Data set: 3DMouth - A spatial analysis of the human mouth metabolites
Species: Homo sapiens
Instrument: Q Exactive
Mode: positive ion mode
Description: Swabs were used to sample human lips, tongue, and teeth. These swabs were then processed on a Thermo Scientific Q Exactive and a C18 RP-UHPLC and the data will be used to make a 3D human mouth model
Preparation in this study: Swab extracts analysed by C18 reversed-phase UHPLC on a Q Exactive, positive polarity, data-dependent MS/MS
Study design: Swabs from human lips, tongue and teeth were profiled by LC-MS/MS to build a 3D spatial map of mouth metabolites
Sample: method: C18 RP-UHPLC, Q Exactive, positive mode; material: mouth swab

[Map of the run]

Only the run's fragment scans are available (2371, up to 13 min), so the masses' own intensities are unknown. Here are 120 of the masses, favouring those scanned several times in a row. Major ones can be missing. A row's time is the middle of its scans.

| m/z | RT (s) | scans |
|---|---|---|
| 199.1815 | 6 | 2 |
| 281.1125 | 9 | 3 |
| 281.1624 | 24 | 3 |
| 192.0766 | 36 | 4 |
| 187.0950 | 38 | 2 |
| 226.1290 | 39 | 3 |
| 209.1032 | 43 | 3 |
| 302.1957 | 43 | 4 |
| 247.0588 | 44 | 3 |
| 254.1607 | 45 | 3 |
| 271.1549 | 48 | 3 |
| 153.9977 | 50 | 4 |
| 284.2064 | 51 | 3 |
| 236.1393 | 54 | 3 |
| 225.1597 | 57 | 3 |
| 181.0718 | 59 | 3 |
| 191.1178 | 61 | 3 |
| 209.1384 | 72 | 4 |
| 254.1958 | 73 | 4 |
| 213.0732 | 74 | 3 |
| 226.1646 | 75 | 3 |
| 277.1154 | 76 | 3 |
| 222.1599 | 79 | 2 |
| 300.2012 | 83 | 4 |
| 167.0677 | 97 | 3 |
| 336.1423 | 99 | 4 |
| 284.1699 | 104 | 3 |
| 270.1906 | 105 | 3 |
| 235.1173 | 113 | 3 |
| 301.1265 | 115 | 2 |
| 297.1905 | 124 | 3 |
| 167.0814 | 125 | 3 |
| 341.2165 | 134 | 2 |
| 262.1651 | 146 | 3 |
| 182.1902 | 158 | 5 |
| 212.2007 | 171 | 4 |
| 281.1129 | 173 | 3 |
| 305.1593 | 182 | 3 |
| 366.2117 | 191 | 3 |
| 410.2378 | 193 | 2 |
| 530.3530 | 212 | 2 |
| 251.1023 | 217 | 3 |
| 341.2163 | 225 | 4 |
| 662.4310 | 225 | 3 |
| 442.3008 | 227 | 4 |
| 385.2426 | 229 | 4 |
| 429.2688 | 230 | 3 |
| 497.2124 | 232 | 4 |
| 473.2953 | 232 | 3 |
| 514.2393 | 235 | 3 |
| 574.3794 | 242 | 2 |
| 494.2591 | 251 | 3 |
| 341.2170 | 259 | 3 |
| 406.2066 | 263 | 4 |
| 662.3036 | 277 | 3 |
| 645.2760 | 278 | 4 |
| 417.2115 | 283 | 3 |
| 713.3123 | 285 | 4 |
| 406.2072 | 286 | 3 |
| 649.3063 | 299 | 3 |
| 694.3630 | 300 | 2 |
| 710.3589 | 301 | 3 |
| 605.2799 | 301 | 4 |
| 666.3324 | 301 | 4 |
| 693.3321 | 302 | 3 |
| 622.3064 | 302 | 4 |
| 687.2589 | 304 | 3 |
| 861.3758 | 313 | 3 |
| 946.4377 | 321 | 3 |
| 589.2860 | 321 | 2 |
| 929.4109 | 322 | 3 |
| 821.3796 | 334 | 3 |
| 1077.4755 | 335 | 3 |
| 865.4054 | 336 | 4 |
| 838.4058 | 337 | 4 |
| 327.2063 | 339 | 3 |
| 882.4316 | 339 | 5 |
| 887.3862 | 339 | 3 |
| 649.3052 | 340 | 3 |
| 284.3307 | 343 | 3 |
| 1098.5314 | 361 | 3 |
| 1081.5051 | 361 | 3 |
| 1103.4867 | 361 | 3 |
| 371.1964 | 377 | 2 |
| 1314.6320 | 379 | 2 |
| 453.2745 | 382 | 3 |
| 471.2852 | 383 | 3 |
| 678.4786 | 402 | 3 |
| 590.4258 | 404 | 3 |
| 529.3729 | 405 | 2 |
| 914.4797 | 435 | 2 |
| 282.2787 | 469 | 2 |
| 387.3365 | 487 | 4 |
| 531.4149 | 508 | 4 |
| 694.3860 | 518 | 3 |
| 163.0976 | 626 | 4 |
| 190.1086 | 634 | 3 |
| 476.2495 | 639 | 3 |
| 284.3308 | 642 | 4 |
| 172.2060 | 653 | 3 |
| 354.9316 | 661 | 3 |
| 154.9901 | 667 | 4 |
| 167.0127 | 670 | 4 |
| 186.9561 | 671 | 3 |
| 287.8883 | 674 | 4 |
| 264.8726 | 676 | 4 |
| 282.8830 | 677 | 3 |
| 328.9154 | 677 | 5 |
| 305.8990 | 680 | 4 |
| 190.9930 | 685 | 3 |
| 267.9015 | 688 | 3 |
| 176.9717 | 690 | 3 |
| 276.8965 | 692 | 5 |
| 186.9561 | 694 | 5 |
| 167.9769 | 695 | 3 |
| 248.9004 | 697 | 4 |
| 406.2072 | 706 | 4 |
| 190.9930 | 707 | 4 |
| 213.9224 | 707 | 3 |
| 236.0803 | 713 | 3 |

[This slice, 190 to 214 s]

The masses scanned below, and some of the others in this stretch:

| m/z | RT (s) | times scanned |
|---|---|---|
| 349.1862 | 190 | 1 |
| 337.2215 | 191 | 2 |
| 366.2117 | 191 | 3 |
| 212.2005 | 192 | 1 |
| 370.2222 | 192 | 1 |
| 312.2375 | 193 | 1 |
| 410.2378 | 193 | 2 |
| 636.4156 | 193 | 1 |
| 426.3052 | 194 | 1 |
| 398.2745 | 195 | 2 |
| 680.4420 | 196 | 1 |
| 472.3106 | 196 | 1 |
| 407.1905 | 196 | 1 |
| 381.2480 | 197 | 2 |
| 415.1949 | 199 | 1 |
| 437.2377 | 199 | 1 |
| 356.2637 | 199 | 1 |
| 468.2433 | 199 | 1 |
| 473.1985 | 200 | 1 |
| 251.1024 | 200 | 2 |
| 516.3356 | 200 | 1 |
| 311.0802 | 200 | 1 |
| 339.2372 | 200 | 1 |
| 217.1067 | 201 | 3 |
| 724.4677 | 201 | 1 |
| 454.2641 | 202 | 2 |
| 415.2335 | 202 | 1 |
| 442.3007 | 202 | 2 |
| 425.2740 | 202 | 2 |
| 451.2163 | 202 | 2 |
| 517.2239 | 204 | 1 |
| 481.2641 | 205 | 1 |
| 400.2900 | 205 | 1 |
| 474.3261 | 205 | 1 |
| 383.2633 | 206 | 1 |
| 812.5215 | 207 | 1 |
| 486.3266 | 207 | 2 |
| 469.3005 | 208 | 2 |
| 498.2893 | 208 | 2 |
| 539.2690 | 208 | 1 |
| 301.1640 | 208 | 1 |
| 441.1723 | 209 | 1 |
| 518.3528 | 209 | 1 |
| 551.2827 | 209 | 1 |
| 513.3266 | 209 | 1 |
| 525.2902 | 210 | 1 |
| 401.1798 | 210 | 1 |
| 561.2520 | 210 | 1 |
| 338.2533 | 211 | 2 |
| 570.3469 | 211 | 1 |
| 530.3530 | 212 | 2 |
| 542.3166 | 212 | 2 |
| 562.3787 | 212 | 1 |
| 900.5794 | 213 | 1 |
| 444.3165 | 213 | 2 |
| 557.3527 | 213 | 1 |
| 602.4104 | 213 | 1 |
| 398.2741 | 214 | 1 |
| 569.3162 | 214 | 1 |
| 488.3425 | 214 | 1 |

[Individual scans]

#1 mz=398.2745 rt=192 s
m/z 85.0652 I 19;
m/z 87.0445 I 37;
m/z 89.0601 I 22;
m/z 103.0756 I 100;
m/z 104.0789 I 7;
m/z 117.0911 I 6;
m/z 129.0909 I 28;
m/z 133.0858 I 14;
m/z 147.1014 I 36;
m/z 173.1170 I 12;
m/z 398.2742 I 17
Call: Tentatively C=CCOCCOCCOCCOCCOCCOCCOCCOC (C18H36O8, [M+NH4]+).
Assigned peaks: 85.0652 C5H9O+; 87.0445 C4H7O2+; 89.0601 C4H9O2+; 103.0756 C5H11O2+; 117.0911 C6H13O2+; 129.0909 C7H13O2+; 147.1014 C7H15O3+; 173.1170 C9H17O3+; 398.2742 C18H40NO8+ precursor
Ranked candidates for C18H36O8 [M+NH4]+: C=CCOCCOCCOCCOCCOCCOCCOCCOC 0.69; not listed 0.31

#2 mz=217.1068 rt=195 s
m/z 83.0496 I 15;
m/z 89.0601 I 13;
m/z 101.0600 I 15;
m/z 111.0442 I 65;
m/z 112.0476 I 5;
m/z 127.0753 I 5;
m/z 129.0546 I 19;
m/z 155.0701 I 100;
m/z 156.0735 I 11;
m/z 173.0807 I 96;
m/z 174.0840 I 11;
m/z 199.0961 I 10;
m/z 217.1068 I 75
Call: Ion formula C10H17O5+; adduct and structure open. Possibly formed in the source.
Assigned peaks: 83.0496 C5H7O+; 89.0601 C4H9O2+; 101.0600 C5H9O2+; 111.0442 C6H7O2+; 127.0753 C7H11O2+ (C3H6O3 lost); 129.0546 C6H9O3+ (C4H8O2 lost); 173.0807 C8H13O4+ (C2H4O lost); 199.0961 C10H15O4+ (H2O lost); 217.1068 C10H17O5+ precursor

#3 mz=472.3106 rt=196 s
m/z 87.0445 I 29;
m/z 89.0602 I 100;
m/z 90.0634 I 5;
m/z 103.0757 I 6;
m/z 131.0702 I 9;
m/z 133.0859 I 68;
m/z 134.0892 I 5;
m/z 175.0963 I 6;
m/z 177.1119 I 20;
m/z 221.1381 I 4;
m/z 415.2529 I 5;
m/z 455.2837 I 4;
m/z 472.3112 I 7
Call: C21H46NO10+; most likely C21H42O10 as [M+NH4]+. No structure assigned.
Assigned peaks: 87.0445 C4H7O2+; 89.0602 C4H9O2+; 103.0757 C5H11O2+; 131.0702 C6H11O3+; 175.0963 C8H15O4+; 177.1119 C8H17O4+; 221.1381 C10H21O5+; 415.2529 C18H39O10+ (C3H7N lost); 455.2837 C21H43O10+ (NH3 lost); 472.3112 C21H46NO10+ precursor
Ranked candidates for C21H42O10 [M+NH4]+: C=C(C)OCCOCCOCCOCCOCCOCCOCCOCCOCCO (in silico) 0.08; CC1(C)OCCOCCOCCOCCOCCOCCOCCOCCOCCO1 (in silico) 0.04; not listed 0.88

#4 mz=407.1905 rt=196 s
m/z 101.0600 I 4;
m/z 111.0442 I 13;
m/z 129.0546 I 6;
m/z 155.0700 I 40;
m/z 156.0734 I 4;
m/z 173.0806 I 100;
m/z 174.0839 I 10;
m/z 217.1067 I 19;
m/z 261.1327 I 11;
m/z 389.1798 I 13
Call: C18H31O10+; most likely C18H30O10 as [M+H]+. No structure assigned. Class: Carboxylic acids and derivatives.
Assigned peaks: 101.0600 C5H9O2+; 111.0442 C6H7O2+; 129.0546 C6H9O3+; 173.0806 C8H13O4+; 217.1067 C10H17O5+; 261.1327 C12H21O6+; 389.1798 C18H29O9+ (H2O lost)

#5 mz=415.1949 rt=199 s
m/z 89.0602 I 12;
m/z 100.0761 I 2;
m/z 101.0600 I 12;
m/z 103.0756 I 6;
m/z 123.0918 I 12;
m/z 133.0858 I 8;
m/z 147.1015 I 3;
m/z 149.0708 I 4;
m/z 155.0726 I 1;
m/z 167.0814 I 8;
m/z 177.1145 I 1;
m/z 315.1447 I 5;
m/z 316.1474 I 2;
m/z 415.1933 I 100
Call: Ion formula C20H31O9+; adduct and structure open. Another ion of the same compound would help confirm this.
Assigned peaks: 89.0602 C4H9O2+; 101.0600 C5H9O2+; 103.0756 C5H11O2+; 147.1015 C7H15O3+; 177.1145 C8H17O4+; 315.1447 C15H23O7+; 415.1933 C20H31O9+ precursor

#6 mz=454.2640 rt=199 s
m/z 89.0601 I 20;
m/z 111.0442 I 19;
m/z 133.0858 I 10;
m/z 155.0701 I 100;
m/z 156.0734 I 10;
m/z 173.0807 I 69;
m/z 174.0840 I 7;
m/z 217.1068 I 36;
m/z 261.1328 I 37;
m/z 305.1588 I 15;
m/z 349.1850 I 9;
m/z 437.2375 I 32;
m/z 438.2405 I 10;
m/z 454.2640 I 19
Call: C20H40NO10+; most likely C20H36O10 as [M+NH4]+. No structure assigned.
Assigned peaks: 89.0601 C4H9O2+; 111.0442 C6H7O2+; 173.0807 C8H13O4+; 217.1068 C10H17O5+; 261.1328 C12H21O6+; 305.1588 C14H25O7+; 349.1850 C16H29O8+; 437.2375 C20H37O10+ (NH3 lost); 454.2640 C20H40NO10+ precursor
Ranked candidates for C20H36O10 [M+NH4]+: O=C1CCCCC(=O)OCCOCCOCCOCCOCCOCCOCCO1 (in silico) 0.15; not listed 0.85

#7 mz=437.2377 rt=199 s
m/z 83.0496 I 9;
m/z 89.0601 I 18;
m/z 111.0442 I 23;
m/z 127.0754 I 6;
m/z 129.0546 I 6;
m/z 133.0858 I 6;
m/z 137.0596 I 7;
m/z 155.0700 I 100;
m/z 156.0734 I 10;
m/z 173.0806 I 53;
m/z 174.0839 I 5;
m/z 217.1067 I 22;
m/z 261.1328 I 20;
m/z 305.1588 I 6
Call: Comes out with scan 6, and together they fit one molecule, C20H36O10, as [M+NH4]+ there and [M+H]+ here. The ion is then C20H37O10+.
Assigned peaks: 83.0496 C5H7O+; 89.0601 C4H9O2+; 111.0442 C6H7O2+; 127.0754 C7H11O2+; 129.0546 C6H9O3+; 137.0596 C8H9O2+; 173.0806 C8H13O4+; 217.1067 C10H17O5+; 261.1328 C12H21O6+; 305.1588 C14H25O7+
Ranked candidates for C20H36O10 [M+H]+: O=C1CCCCC(=O)OCCOCCOCCOCCOCCOCCOCCO1 (in silico) 0.14; not listed 0.86

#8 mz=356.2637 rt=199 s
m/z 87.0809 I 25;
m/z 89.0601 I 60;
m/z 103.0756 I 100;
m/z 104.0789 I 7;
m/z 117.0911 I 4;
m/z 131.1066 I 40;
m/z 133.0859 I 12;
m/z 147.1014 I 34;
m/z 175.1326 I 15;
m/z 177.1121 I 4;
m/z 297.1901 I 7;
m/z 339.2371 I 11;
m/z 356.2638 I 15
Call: C16H38NO7+; most likely C16H34O7 as [M+NH4]+. No structure assigned. Class: Organooxygen compounds.
Assigned peaks: 87.0809 C5H11O+; 89.0601 C4H9O2+; 103.0756 C5H11O2+; 117.0911 C6H13O2+; 131.1066 C7H15O2+; 147.1014 C7H15O3+; 175.1326 C9H19O3+; 177.1121 C8H17O4+; 297.1901 C13H29O7+ (C3H9N lost); 339.2371 C16H35O7+ (NH3 lost); 356.2638 C16H38NO7+ precursor
Ranked candidates for C16H34O7 [M+NH4]+: CCCOCCOCCOCCOCCOCCOCCOC 0.26; COCCOCCOCCOCCOCCOCCOC(C)C 0.12; not listed 0.62

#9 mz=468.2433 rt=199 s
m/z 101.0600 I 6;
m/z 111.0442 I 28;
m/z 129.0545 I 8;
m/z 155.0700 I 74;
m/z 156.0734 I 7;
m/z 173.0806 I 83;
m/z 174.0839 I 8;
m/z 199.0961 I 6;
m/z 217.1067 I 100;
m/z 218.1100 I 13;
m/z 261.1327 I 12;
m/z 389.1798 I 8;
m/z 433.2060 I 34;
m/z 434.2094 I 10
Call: C20H38NO11+; most likely C20H34O11 as [M+NH4]+. No structure assigned.
Assigned peaks: 101.0600 C5H9O2+; 111.0442 C6H7O2+; 129.0545 C6H9O3+; 173.0806 C8H13O4+; 199.0961 C10H15O4+; 217.1067 C10H17O5+; 261.1327 C12H21O6+; 389.1798 C18H29O9+; 433.2060 C20H33O10+ (H2O + NH3 lost)
Ranked candidates for C20H34O11 [M+NH4]+: O=C(O)CCCCC(=O)OCCOCCOCCOCCOC(=O)CCCCC(=O)O 0.07; O=C(CCCCC(=O)OCCOCCOC(=O)CCCCC(=O)OCCO)OCCO (in silico) 0.05; not listed 0.88

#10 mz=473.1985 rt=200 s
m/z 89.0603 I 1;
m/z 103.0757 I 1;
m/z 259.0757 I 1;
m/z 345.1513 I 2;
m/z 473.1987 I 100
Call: Appears at about the same time as scan 9, and the two masses fit one molecule, C20H34O11, as [M+NH4]+ there and [M+Na]+ here. So this ion is probably C20H34NaO11+.
Assigned peaks: 89.0603 C4H9O2+; 103.0757 C5H11O2+; 473.1987 C20H34NaO11+ precursor

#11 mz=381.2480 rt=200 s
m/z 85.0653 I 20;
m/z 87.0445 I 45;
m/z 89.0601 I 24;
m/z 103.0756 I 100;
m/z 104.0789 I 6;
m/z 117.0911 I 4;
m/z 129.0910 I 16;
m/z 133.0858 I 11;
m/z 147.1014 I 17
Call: Appears at about the same time as scan 1, and together they fit one molecule, C18H36O8, as [M+NH4]+ there and [M+H]+ here. That would make the ion C18H37O8+.
Assigned peaks: 85.0653 C5H9O+; 87.0445 C4H7O2+; 89.0601 C4H9O2+; 103.0756 C5H11O2+; 117.0911 C6H13O2+; 129.0910 C7H13O2+; 147.1014 C7H15O3+
Ranked candidates for C18H36O8 [M+H]+: C=CCOCCOCCOCCOCCOCCOCCOCCOC 0.43; C=C(C)OCCOCCOCCOCCOCCOCCOCCOC (in silico) 0.03; not listed 0.54

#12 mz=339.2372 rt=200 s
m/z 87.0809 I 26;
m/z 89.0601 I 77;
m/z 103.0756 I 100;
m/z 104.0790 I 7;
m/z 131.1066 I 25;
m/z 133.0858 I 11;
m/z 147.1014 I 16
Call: Appears at about the same time as scan 8, and the two masses fit one molecule, C16H34O7, as [M+NH4]+ there and [M+H]+ here. That would make the ion C16H35O7+.
Assigned peaks: 87.0809 C5H11O+; 89.0601 C4H9O2+; 103.0756 C5H11O2+; 131.1066 C7H15O2+; 147.1014 C7H15O3+

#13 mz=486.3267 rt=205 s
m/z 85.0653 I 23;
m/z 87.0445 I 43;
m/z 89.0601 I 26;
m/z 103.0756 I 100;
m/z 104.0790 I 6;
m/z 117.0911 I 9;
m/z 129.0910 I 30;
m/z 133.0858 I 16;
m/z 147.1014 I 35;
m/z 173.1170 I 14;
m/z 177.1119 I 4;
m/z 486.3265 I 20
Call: Tentatively C=CCOCCOCCOCCOCCOCCOCCOCCOCCOCCOC (C22H44O10, [M+NH4]+).
Assigned peaks: 85.0653 C5H9O+; 87.0445 C4H7O2+; 89.0601 C4H9O2+; 103.0756 C5H11O2+; 117.0911 C6H13O2+; 129.0910 C7H13O2+; 147.1014 C7H15O3+; 173.1170 C9H17O3+; 177.1119 C8H17O4+; 486.3265 C22H48NO10+ precursor
Ranked candidates for C22H44O10 [M+NH4]+: C=CCOCCOCCOCCOCCOCCOCCOCCOCCOCCOC 0.61; not listed 0.39

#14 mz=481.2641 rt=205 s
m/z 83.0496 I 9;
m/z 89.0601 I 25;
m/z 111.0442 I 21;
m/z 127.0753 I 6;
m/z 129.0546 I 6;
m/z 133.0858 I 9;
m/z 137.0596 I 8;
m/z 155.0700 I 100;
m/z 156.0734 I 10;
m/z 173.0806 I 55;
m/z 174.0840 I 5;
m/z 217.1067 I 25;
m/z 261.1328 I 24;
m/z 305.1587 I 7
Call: C22H41O11+; most likely C22H40O11 as [M+H]+. No structure assigned.
Assigned peaks: 83.0496 C5H7O+; 89.0601 C4H9O2+; 111.0442 C6H7O2+; 127.0753 C7H11O2+; 129.0546 C6H9O3+; 137.0596 C8H9O2+; 173.0806 C8H13O4+; 217.1067 C10H17O5+; 261.1328 C12H21O6+; 305.1587 C14H25O7+
Ranked candidates: O=C1CCCCC(=O)OCCOCCOCCOCCOCCOCCOCCOCCO1 as [M+H]+ (in silico) 0.09; O=C(CCCCC(=O)OCCOCCOCCOCCO)OCCOCCOCCOCCO as [M+H-H2O]+ 0.04; not listed 0.87

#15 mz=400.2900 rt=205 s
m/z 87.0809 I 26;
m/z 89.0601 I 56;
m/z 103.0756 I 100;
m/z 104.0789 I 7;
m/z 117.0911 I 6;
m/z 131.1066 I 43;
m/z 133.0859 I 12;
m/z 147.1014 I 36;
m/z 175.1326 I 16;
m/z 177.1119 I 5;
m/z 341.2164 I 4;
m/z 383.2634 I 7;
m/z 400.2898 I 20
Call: C18H42NO8+; most likely C18H38O8 as [M+NH4]+. No structure assigned. Class: Organooxygen compounds.
Assigned peaks: 87.0809 C5H11O+; 89.0601 C4H9O2+; 103.0756 C5H11O2+; 117.0911 C6H13O2+; 131.1066 C7H15O2+; 147.1014 C7H15O3+; 175.1326 C9H19O3+; 177.1119 C8H17O4+; 341.2164 C15H33O8+ (C3H9N lost); 383.2634 C18H39O8+ (NH3 lost); 400.2898 C18H42NO8+ precursor

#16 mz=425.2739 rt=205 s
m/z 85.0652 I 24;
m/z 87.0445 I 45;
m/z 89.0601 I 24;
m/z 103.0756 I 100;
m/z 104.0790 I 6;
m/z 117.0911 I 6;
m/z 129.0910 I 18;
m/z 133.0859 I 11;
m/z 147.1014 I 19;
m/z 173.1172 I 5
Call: C20H41O9+; most likely C20H40O9 as [M+H]+. No structure assigned.
Assigned peaks: 85.0652 C5H9O+; 87.0445 C4H7O2+; 89.0601 C4H9O2+; 103.0756 C5H11O2+; 117.0911 C6H13O2+; 129.0910 C7H13O2+; 147.1014 C7H15O3+; 173.1172 C9H17O3+
Ranked candidates for C20H40O9 [M+H]+: C=CCOCCOCCOCCOCCOCCOCCOCCOCCOC 0.47; C=C(C)OCCOCCOCCOCCOCCOCCOCCOCCOC (in silico) 0.03; not listed 0.50

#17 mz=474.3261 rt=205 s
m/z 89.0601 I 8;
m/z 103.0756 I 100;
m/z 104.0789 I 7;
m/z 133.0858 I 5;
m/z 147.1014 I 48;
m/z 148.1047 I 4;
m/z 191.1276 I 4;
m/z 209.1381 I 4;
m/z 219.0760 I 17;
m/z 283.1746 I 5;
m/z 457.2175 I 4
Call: C21H48NO10+; most likely C21H44O10 as [M+NH4]+. No structure assigned.
Assigned peaks: 89.0601 C4H9O2+; 103.0756 C5H11O2+; 147.1014 C7H15O3+; 191.1276 C9H19O4+; 209.1381 C9H21O5+; 283.1746 C12H27O7+

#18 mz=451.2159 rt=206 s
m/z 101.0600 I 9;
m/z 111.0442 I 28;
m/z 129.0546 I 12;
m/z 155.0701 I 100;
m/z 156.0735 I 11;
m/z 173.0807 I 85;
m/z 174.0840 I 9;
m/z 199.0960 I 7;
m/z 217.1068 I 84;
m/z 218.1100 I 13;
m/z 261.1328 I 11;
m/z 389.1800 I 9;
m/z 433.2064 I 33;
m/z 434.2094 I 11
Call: Elutes with scan 9, and the two masses fit one molecule, C20H34O11, as [M+NH4]+ there and [M+H]+ here. That would make the ion C20H35O11+.
Assigned peaks: 101.0600 C5H9O2+; 111.0442 C6H7O2+; 129.0546 C6H9O3+; 173.0807 C8H13O4+; 199.0960 C10H15O4+; 217.1068 C10H17O5+; 261.1328 C12H21O6+; 389.1800 C18H29O9+ (C2H6O2 lost); 433.2064 C20H33O10+ (H2O lost)
Ranked candidates for C20H34O11 [M+H]+: O=C(O)CCCCC(=O)OCCOCCOC(=O)CCCCC(=O)OCCOCCO (in silico) 0.08; O=C(CCCCC(=O)OCCOCCOC(=O)CCCCC(=O)OCCO)OCCO (in silico) 0.06; not listed 0.86

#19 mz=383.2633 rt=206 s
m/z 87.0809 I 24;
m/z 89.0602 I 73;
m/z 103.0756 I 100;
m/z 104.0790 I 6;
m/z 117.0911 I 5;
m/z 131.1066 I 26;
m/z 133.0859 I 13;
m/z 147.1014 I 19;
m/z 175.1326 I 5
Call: Appears at about the same time as scan 15, and together they fit one molecule, C18H38O8, as [M+NH4]+ there and [M+H]+ here. Tentatively CCCOCCOCCOCCOCCOCCOCCOCCOC (C18H38O8, [M+H]+).
Assigned peaks: 87.0809 C5H11O+; 89.0602 C4H9O2+; 103.0756 C5H11O2+; 117.0911 C6H13O2+; 131.1066 C7H15O2+; 147.1014 C7H15O3+; 175.1326 C9H19O3+
Ranked candidates for C18H38O8 [M+H]+: CCCOCCOCCOCCOCCOCCOCCOCCOC 0.52; COCCOCCOCCOCCOCCOCCOCCOC(C)C 0.13; not listed 0.35

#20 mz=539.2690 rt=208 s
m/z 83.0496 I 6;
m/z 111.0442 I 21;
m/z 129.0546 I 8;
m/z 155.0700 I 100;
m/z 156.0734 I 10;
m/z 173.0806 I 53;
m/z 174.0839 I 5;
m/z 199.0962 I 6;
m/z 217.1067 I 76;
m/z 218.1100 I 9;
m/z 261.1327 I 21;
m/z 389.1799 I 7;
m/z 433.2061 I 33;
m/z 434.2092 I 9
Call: C24H43O13+; most likely C24H42O13 as [M+H]+. No structure assigned.
Assigned peaks: 83.0496 C5H7O+; 111.0442 C6H7O2+; 129.0546 C6H9O3+; 173.0806 C8H13O4+; 199.0962 C10H15O4+; 217.1067 C10H17O5+; 261.1327 C12H21O6+; 389.1799 C18H29O9+; 433.2061 C20H33O10+
Ranked candidates for C24H42O13 [M+H]+: O=C(CCCCC(=O)OCCOCCOC(=O)CCCCC(=O)OCCOCCO)OCCOCCO (in silico) 0.13; not listed 0.87

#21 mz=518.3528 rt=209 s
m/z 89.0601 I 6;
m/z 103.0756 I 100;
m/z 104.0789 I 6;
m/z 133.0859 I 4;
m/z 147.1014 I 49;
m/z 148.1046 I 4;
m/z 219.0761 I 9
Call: C23H52NO11+; most likely C23H48O11 as [M+NH4]+. No structure assigned.
Assigned peaks: 89.0601 C4H9O2+; 103.0756 C5H11O2+; 147.1014 C7H15O3+
Ranked candidates for C23H48O11 [M+NH4]+: CCOCCOCCOCCOCCOCCOCCOCCOCCOCCOCCOC 0.10; COCCOCCOCCOCCCOCCOCCOCCOCCOCCOCCOC (in silico) 0.09; not listed 0.81

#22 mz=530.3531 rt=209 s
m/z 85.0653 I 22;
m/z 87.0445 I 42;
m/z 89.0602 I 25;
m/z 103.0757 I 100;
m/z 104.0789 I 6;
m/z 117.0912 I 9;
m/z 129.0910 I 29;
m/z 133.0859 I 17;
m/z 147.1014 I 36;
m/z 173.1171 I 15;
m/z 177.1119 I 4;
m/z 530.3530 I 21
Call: Tentatively C=CCOCCOCCOCCOCCOCCOCCOCCOCCOCCOCCOC (C24H48O11, [M+NH4]+).
Assigned peaks: 85.0653 C5H9O+; 87.0445 C4H7O2+; 89.0602 C4H9O2+; 103.0757 C5H11O2+; 117.0912 C6H13O2+; 129.0910 C7H13O2+; 147.1014 C7H15O3+; 173.1171 C9H17O3+; 177.1119 C8H17O4+; 530.3530 C24H52NO11+ precursor
Ranked candidates for C24H48O11 [M+NH4]+: C=CCOCCOCCOCCOCCOCCOCCOCCOCCOCCOCCOC 0.53; C=COCCCOCCOCCOCCOCCOCCOCCOCCOCCOCCOC 0.03; not listed 0.44

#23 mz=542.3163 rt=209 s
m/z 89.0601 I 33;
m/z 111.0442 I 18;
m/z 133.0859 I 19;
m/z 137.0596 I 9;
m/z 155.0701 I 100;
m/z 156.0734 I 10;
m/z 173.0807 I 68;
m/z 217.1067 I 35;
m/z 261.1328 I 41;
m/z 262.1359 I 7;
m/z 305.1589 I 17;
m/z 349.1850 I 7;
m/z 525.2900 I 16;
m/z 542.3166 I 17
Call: C24H48NO12+; most likely C24H44O12 as [M+NH4]+. No structure assigned.
Assigned peaks: 89.0601 C4H9O2+; 111.0442 C6H7O2+; 137.0596 C8H9O2+; 173.0807 C8H13O4+; 217.1067 C10H17O5+; 261.1328 C12H21O6+; 305.1589 C14H25O7+; 349.1850 C16H29O8+; 525.2900 C24H45O12+ (NH3 lost); 542.3166 C24H48NO12+ precursor

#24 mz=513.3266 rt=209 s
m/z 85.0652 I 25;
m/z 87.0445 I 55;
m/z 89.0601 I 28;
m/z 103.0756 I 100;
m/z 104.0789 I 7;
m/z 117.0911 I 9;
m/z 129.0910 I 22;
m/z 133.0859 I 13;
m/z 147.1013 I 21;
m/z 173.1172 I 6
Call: Appears at about the same time as scan 22, and together they fit one molecule, C24H48O11, as [M+NH4]+ there and [M+H]+ here. The ion is then C24H49O11+.
Assigned peaks: 85.0652 C5H9O+; 87.0445 C4H7O2+; 89.0601 C4H9O2+; 103.0756 C5H11O2+; 117.0911 C6H13O2+; 129.0910 C7H13O2+; 147.1013 C7H15O3+; 173.1172 C9H17O3+

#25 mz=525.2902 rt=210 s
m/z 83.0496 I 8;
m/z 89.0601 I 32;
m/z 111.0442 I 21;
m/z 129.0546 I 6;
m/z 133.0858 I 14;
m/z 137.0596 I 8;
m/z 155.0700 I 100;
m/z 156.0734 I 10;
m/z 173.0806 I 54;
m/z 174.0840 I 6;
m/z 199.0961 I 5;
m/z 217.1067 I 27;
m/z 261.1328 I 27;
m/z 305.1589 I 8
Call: Appears at about the same time as scan 23, and together they fit one molecule, C24H44O12, as [M+NH4]+ there and [M+H]+ here. That would make the ion C24H45O12+.
Assigned peaks: 83.0496 C5H7O+; 89.0601 C4H9O2+; 111.0442 C6H7O2+; 129.0546 C6H9O3+; 137.0596 C8H9O2+; 173.0806 C8H13O4+; 199.0961 C10H15O4+; 217.1067 C10H17O5+; 261.1328 C12H21O6+; 305.1589 C14H25O7+

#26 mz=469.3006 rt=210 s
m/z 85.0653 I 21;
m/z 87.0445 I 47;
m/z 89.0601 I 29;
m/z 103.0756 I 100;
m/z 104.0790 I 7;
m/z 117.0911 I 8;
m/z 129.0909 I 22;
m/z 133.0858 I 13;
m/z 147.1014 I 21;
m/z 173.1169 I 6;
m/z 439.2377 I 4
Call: Appears at about the same time as scan 13, and the two masses fit one molecule, C22H44O10, as [M+NH4]+ there and [M+H]+ here. So this ion is probably C22H45O10+.
Assigned peaks: 85.0653 C5H9O+; 87.0445 C4H7O2+; 89.0601 C4H9O2+; 103.0756 C5H11O2+; 117.0911 C6H13O2+; 129.0909 C7H13O2+; 147.1014 C7H15O3+; 173.1169 C9H17O3+

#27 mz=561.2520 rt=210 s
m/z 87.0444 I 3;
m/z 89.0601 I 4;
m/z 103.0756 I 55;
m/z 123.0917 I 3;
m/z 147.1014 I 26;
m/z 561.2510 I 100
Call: Elutes with scan 20, and together they fit one molecule, C24H42O13, as [M+H]+ there and [M+Na]+ here. So this ion is probably C24H42NaO13+.
Assigned peaks: 87.0444 C4H7O2+; 89.0601 C4H9O2+; 103.0756 C5H11O2+; 147.1014 C7H15O3+; 561.2510 C24H42NaO13+ precursor

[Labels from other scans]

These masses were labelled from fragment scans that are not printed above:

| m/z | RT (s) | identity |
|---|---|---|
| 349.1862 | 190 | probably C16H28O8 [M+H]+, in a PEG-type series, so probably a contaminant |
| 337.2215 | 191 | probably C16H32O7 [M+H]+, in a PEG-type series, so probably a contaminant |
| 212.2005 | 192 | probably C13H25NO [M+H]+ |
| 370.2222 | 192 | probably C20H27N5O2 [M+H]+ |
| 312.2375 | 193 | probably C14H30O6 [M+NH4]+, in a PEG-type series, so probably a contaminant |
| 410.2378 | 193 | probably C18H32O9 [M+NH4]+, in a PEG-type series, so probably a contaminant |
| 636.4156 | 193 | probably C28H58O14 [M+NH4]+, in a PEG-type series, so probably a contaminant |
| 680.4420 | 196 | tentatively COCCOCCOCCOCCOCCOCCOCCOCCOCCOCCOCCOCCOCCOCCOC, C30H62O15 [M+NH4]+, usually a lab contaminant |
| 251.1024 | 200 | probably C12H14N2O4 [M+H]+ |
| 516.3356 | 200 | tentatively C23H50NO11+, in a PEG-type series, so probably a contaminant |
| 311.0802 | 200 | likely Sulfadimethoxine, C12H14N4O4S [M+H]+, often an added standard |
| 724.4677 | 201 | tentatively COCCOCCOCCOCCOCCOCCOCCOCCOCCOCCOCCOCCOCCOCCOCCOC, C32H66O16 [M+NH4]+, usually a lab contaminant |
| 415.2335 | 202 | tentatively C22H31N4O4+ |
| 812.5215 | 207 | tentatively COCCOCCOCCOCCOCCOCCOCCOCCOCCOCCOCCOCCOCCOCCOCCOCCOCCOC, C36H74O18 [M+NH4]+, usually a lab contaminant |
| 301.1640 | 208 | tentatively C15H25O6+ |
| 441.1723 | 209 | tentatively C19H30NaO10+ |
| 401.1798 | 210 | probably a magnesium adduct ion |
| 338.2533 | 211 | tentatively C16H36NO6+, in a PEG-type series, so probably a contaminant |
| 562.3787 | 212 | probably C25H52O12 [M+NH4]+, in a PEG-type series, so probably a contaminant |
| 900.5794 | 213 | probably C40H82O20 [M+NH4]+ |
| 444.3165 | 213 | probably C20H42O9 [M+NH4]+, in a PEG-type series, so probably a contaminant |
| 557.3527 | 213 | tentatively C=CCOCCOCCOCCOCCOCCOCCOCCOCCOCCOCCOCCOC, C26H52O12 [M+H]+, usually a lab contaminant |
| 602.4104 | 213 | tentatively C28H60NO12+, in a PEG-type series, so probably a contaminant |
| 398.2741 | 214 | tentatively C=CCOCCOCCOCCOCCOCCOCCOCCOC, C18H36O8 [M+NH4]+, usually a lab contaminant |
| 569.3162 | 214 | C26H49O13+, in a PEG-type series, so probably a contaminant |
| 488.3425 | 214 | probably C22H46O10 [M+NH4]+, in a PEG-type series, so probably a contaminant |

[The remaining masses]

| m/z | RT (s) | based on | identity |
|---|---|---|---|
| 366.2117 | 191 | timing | probably [M+NH4]+ of the molecule that gives 349.1862 (C16H28O8), in a PEG-type series, so probably a contaminant |
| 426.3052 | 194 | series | likely a PEG-type polymer or detergent, one of a series with steps of C2H4O |
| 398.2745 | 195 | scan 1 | tentatively C=CCOCCOCCOCCOCCOCCOCCOCCOC, C18H36O8 [M+NH4]+, usually a lab contaminant |
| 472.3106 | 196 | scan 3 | probably C21H42O10 [M+NH4]+, in a PEG-type series, so probably a contaminant |
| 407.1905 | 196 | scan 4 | probably C18H30O10 [M+H]+ |
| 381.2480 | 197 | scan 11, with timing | probably [M+H]+ of the molecule that gives 398.2745 (tentatively C=CCOCCOCCOCCOCCOCCOCCOCCOC), usually a lab contaminant |
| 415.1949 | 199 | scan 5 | probably C20H31O9+ |
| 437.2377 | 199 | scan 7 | probably C20H36O10 [M+H]+, in a PEG-type series, so probably a contaminant |
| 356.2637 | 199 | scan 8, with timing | probably [M+NH4]+ of the molecule that gives 339.2372 (C16H34O7) |
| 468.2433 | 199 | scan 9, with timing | probably [M+NH4]+ of the molecule that gives 451.2163 (C20H34O11) |
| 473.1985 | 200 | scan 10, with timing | probably [M+Na]+ of the molecule that gives 451.2163 (C20H34O11) |
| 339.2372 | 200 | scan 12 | probably C16H34O7 [M+H]+ |
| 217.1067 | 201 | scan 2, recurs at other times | C10H17O5+ (perhaps background, or a peak's tail) |
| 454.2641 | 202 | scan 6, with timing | probably [M+NH4]+ of the molecule that gives 437.2377 (C20H36O10), in a PEG-type series, so probably a contaminant |
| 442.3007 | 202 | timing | probably [M+NH4]+ of the molecule that gives 425.2740 (C20H40O9), in a PEG-type series, so probably a contaminant |
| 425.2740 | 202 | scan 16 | probably C20H40O9 [M+H]+, in a PEG-type series, so probably a contaminant |
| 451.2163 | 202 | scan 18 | probably C20H34O11 [M+H]+ |
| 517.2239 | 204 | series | likely a PEG-type polymer or detergent, one of a series with steps of C2H4O |
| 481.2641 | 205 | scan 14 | probably C22H40O11 [M+H]+, in a PEG-type series, so probably a contaminant |
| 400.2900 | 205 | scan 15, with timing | probably [M+NH4]+ of the molecule that gives 383.2633 (tentatively CCCOCCOCCOCCOCCOCCOCCOCCOC), usually a lab contaminant |
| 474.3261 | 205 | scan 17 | probably C21H44O10 [M+NH4]+, in a PEG-type series, so probably a contaminant |
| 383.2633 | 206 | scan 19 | tentatively CCCOCCOCCOCCOCCOCCOCCOCCOC, C18H38O8 [M+H]+, usually a lab contaminant |
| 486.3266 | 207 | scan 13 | tentatively C=CCOCCOCCOCCOCCOCCOCCOCCOCCOCCOC, C22H44O10 [M+NH4]+, usually a lab contaminant |
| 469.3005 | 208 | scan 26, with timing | probably [M+H]+ of the molecule that gives 486.3266 (tentatively C=CCOCCOCCOCCOCCOCCOCCOCCOCCOCCOC), usually a lab contaminant |
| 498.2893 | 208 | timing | probably [M+NH4]+ of the molecule that gives 481.2641 (C22H40O11), in a PEG-type series, so probably a contaminant |
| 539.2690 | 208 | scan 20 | probably C24H42O13 [M+H]+ |
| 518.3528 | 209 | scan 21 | probably C23H48O11 [M+NH4]+, in a PEG-type series, so probably a contaminant |
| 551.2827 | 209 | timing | probably [M+K]+ of the molecule that gives 530.3530 (tentatively C=CCOCCOCCOCCOCCOCCOCCOCCOCCOCCOCCOC), usually a lab contaminant |
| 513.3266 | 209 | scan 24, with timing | probably [M+H]+ of the molecule that gives 530.3530 (tentatively C=CCOCCOCCOCCOCCOCCOCCOCCOCCOCCOCCOC), usually a lab contaminant |
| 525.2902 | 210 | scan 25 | probably C24H44O12 [M+H]+, in a PEG-type series, so probably a contaminant |
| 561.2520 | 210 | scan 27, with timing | probably [M+Na]+ of the molecule that gives 539.2690 (C24H42O13) |
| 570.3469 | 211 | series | likely a PEG-type polymer or detergent, one of a series with steps of C2H4O |
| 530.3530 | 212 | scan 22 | tentatively C=CCOCCOCCOCCOCCOCCOCCOCCOCCOCCOCCOC, C24H48O11 [M+NH4]+, usually a lab contaminant |
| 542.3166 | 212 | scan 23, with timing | probably [M+NH4]+ of the molecule that gives 525.2902 (C24H44O12), in a PEG-type series, so probably a contaminant |

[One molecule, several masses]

- At 190 s, 2 masses probably come from one molecule, C16H28O8, in a PEG-type series, so probably a contaminant: 349.1862 [M+H]+ and 366.2117 [M+NH4]+.
- At 195 s, 2 masses probably come from one molecule, tentatively C=CCOCCOCCOCCOCCOCCOCCOCCOC (C18H36O8), usually a lab contaminant: 398.2745 [M+NH4]+ and 381.2480 [M+H]+.
- At 199 s, 2 masses probably come from one molecule, C20H36O10, in a PEG-type series, so probably a contaminant: 437.2377 [M+H]+ and 454.2641 [M+NH4]+.
- At 200 s, 2 masses probably come from one molecule, C16H34O7: 339.2372 [M+H]+ and 356.2637 [M+NH4]+.
- At 202 s, 2 masses probably come from one molecule, C20H40O9, in a PEG-type series, so probably a contaminant: 425.2740 [M+H]+ and 442.3007 [M+NH4]+.
- At 202 s, 3 masses probably come from one molecule, C20H34O11: 451.2163 [M+H]+, 473.1985 [M+Na]+ and 468.2433 [M+NH4]+.
- At 205 s, 2 masses probably come from one molecule, C22H40O11, in a PEG-type series, so probably a contaminant: 481.2641 [M+H]+ and 498.2893 [M+NH4]+.
- At 206 s, 2 masses probably come from one molecule, tentatively CCCOCCOCCOCCOCCOCCOCCOCCOC (C18H38O8), usually a lab contaminant: 383.2633 [M+H]+ and 400.2900 [M+NH4]+.
- At 207 s, 2 masses probably come from one molecule, tentatively C=CCOCCOCCOCCOCCOCCOCCOCCOCCOCCOC (C22H44O10), usually a lab contaminant: 486.3266 [M+NH4]+ and 469.3005 [M+H]+.
- At 208 s, 2 masses probably come from one molecule, C24H42O13: 539.2690 [M+H]+ and 561.2520 [M+Na]+.
- At 210 s, 2 masses probably come from one molecule, C24H44O12, in a PEG-type series, so probably a contaminant: 525.2902 [M+H]+ and 542.3166 [M+NH4]+.
- At 212 s, 3 masses probably come from one molecule, tentatively C=CCOCCOCCOCCOCCOCCOCCOCCOCCOCCOCCOC (C24H48O11), usually a lab contaminant: 530.3530 [M+NH4]+, 513.3266 [M+H]+ and 551.2827 [M+K]+.